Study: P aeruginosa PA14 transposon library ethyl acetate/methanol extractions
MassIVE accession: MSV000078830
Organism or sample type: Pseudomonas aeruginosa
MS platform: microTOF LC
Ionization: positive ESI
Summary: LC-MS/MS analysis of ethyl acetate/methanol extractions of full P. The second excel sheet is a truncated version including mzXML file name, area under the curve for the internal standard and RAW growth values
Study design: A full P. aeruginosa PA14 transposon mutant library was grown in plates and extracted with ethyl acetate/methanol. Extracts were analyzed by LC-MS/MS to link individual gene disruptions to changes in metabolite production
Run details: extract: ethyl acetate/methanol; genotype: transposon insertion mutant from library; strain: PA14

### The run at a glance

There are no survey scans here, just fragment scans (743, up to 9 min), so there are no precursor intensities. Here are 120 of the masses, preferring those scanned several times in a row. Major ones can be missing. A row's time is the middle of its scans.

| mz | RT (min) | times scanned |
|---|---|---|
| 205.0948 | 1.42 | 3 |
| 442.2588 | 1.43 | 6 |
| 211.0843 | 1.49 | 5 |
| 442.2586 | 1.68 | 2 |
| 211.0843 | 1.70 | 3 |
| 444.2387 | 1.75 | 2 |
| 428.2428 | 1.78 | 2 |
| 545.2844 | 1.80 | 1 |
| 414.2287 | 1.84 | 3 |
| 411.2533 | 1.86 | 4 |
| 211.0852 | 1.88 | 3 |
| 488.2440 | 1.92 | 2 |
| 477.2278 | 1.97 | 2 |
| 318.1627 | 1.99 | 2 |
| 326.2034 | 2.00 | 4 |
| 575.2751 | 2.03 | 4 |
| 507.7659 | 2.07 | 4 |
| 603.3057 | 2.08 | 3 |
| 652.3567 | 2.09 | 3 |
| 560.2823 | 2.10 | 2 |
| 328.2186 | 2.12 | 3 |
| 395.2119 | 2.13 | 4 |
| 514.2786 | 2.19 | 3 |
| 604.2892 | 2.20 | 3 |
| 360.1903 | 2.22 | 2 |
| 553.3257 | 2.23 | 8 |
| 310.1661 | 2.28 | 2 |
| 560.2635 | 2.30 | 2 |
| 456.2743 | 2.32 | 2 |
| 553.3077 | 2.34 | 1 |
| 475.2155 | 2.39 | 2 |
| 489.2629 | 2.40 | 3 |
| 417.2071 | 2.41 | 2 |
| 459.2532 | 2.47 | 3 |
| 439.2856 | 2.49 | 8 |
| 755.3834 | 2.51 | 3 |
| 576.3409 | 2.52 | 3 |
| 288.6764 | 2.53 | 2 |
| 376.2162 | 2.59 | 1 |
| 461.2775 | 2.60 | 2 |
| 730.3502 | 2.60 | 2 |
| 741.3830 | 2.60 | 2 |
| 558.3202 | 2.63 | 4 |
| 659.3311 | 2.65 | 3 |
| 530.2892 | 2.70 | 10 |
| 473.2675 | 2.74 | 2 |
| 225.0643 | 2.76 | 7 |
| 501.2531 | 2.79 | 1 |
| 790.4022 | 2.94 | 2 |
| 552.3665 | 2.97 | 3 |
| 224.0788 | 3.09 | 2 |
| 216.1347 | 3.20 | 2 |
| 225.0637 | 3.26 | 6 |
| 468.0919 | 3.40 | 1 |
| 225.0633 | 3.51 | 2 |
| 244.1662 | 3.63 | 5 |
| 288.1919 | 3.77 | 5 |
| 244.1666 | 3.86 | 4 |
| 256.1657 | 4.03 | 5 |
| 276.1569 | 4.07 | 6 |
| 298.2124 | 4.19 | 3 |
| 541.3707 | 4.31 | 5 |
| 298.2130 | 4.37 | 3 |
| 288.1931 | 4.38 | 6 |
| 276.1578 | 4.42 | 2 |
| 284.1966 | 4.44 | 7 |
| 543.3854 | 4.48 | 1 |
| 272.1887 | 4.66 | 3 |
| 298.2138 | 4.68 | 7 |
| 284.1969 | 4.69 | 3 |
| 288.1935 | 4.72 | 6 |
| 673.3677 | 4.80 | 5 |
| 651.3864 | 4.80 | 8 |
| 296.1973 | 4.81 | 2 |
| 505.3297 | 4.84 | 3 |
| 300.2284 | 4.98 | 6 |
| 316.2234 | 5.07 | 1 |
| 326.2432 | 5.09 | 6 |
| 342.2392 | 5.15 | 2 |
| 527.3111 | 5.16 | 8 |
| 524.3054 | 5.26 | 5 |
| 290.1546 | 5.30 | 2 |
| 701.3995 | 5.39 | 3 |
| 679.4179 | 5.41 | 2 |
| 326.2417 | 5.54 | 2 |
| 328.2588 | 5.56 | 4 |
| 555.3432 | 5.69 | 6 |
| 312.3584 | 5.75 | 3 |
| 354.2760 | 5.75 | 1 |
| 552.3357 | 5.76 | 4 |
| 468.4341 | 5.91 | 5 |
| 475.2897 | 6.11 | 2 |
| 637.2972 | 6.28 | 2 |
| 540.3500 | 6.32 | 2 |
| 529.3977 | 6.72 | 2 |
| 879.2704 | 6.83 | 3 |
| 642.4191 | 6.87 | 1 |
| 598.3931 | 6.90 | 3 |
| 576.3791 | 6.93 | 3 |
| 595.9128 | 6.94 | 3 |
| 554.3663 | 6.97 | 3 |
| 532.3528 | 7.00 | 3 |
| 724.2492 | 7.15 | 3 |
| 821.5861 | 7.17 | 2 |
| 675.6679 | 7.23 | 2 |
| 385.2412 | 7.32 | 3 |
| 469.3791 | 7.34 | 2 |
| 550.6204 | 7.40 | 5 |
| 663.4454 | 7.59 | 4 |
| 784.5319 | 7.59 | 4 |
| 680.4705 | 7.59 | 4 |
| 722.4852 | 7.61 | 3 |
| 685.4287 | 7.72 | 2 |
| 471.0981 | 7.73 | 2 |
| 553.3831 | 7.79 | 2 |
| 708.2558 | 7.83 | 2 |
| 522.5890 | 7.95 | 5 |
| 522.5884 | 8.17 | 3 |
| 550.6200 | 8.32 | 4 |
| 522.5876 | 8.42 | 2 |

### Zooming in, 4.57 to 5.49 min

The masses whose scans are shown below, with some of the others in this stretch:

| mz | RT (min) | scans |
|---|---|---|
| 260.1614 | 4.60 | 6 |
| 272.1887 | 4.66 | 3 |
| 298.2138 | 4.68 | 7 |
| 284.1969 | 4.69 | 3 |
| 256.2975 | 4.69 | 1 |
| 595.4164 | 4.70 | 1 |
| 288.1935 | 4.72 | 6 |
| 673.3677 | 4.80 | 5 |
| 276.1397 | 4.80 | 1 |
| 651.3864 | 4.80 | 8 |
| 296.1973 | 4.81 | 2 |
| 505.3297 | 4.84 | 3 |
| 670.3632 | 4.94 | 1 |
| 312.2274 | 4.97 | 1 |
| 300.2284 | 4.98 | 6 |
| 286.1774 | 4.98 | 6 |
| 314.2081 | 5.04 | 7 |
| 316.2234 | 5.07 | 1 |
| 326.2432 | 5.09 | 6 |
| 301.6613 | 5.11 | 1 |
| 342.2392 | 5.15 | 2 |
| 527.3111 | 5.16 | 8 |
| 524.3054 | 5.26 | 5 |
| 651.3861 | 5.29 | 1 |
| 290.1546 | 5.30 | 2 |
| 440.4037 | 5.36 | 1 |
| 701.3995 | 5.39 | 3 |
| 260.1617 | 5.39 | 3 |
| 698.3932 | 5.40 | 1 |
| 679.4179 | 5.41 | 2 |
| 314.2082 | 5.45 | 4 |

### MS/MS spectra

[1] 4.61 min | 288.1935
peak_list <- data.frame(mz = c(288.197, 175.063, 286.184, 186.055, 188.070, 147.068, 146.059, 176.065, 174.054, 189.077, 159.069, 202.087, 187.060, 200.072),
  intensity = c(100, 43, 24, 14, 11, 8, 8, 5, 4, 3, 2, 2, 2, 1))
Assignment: Fragment formulas: 202.087 C12H12NO2+, 188.070 C11H10NO2+, 174.054 C10H8NO2+, 146.059 C9H8NO+. Tentative composition C18H26NO2+. Estimated probability 0.80.

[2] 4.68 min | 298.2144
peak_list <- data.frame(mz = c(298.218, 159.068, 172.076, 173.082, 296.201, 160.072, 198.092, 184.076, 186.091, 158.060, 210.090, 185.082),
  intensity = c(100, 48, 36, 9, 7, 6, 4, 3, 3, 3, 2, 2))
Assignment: [M+H]+ of C20H27NO; a weak lead is CCCCCCCCC=CCc1cc(=O)c2ccccc2[nH]1 or something close to it. Estimated probability 0.53. Class: Quinolines and derivatives.

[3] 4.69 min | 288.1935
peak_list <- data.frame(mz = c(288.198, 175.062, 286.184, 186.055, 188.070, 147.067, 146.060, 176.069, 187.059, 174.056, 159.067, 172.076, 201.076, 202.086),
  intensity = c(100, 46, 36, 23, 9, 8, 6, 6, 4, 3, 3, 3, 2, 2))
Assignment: Tentative composition C18H26NO2+. Estimated probability 0.80.

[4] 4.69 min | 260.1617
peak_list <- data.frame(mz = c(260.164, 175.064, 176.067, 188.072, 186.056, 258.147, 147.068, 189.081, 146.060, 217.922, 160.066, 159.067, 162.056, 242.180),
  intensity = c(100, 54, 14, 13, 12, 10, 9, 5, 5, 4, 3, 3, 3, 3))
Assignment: Ion C16H22NO2+, likely [M+H]+ of C16H21NO2; structure open. Estimated probability 0.76.
Possible structures for C16H21NO2 [M+H]+ (probability): 2-heptyl-3-hydroxy-4(1H)-Quinolone, CCCCCCCc1nc2ccccc2c(O)c1O 0.25; not listed 0.75

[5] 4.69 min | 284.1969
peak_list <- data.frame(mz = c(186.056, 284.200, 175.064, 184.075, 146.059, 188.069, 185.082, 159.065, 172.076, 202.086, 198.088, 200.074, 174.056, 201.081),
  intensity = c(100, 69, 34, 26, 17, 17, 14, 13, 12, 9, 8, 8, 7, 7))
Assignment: Reads as calcium adduct ion (CaC13H30N3O+). Estimated probability 0.91.

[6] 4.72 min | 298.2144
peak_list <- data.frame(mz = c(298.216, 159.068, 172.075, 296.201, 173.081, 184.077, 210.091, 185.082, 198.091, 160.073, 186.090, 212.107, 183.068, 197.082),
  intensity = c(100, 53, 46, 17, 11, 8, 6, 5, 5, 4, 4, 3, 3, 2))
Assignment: [M+H]+ of C20H27NO; a weak lead is CCCCCCCCC=CCc1cc(=O)c2ccccc2[nH]1 or something close to it. Estimated probability 0.51. Class: Quinolines and derivatives.

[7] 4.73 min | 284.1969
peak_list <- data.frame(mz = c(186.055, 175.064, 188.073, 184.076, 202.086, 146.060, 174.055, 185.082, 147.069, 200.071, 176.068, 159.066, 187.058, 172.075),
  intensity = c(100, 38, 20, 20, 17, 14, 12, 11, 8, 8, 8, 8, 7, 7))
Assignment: Reads as calcium adduct ion (CaC13H30N3O+). Estimated probability 0.91.

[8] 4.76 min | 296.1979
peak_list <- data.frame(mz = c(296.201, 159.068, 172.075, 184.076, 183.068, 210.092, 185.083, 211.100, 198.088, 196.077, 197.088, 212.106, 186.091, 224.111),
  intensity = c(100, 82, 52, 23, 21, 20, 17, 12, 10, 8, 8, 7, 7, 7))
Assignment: Tentative composition C20H26NO+. Estimated probability 0.79. Class: Quinolines and derivatives.

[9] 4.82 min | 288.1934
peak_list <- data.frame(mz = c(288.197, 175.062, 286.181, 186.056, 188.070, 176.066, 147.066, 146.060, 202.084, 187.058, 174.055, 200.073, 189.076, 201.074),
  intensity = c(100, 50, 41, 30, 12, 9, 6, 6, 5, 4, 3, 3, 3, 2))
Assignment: Fragments: 188.070 C11H10NO2+, 146.060 C9H8NO+. Composition C18H26NO2+; not identified further.

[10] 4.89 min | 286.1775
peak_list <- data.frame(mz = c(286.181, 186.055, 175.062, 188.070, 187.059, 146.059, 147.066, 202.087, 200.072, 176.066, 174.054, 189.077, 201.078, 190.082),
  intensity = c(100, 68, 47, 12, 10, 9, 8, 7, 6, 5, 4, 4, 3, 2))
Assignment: Reads as calcium adduct ion (CaC15H29NNa+). Estimated probability 0.79.

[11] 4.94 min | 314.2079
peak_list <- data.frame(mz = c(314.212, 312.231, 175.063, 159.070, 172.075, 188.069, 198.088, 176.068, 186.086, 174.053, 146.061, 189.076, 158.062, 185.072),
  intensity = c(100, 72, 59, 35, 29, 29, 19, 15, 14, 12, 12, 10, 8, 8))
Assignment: Peaks explained: 188.069 C11H10NO2+, 172.075 C11H10NO+. Ion C20H28NO2+, likely [M+H]+ of C20H27NO2; structure open. Estimated probability 0.94. Class: Quinolines and derivatives.

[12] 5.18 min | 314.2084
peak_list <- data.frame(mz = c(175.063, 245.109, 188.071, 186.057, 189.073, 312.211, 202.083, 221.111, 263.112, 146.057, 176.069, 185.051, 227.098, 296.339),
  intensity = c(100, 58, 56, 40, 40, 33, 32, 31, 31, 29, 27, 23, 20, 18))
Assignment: Tentative composition C20H28NO2+.

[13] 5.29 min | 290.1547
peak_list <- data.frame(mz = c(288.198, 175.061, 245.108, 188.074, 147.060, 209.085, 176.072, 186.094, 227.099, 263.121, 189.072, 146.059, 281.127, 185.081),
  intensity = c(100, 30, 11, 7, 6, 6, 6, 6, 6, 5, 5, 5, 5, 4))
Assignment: Reads as calcium adduct ion (CaC13H29NOCl+). Estimated probability 0.60.

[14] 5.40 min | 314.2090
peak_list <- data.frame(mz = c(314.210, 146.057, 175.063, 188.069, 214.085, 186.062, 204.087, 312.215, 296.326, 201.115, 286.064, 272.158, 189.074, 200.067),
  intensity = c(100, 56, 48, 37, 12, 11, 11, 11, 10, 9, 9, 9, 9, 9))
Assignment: Fragments: 214.085 C13H12NO2+, 188.069 C11H10NO2+. Tentative composition C20H28NO2+.

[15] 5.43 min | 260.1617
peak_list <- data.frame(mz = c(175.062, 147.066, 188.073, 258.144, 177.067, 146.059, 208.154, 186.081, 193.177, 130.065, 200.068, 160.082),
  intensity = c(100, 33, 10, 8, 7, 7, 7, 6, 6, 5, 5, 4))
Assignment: Ion C16H22NO2+, likely [M+H]+ of C16H21NO2; structure open. Estimated probability 0.75.
Possible structures for C16H21NO2 [M+H]+ (probability): 2-heptyl-3-hydroxy-4(1H)-Quinolone, CCCCCCCc1nc2ccccc2c(O)c1O 0.24; not listed 0.76

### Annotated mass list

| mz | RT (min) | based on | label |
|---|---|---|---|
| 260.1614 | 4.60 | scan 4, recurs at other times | probably C16H21NO2 [M+H]+ (perhaps background, or a peak's tail) |
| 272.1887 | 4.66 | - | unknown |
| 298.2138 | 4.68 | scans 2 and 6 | tentatively CCCCCCCCC=CCc1cc(=O)c2ccccc2[nH]1 or an isomer, C20H27NO [M+H]+ |
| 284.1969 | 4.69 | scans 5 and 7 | probably a calcium adduct ion |
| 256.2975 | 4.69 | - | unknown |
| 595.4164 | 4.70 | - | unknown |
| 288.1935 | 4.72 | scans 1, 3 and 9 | tentatively C18H26NO2+ |
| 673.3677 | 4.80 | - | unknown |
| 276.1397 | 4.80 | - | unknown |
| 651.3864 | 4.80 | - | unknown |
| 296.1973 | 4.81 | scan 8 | tentatively C20H26NO+ |
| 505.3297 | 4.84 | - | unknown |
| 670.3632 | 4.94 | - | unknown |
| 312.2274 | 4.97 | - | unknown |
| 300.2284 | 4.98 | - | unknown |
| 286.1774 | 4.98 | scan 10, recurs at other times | probably a calcium adduct ion (perhaps background, or a peak's tail) |
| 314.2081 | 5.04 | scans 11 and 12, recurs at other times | probably C20H27NO2 [M+H]+ (perhaps background, or a peak's tail) |
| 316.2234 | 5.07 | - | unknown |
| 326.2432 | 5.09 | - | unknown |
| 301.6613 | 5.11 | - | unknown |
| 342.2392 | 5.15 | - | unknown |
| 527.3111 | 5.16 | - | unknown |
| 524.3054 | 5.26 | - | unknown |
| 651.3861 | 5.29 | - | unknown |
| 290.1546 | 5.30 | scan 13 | probably a calcium adduct ion |
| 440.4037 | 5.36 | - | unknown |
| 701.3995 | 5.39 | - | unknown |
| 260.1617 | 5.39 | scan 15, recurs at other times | probably C16H21NO2 [M+H]+ (perhaps background, or a peak's tail) |
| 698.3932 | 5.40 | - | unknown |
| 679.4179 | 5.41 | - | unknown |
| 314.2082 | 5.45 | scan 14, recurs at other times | tentatively C20H28NO2+ (perhaps background, or a peak's tail) |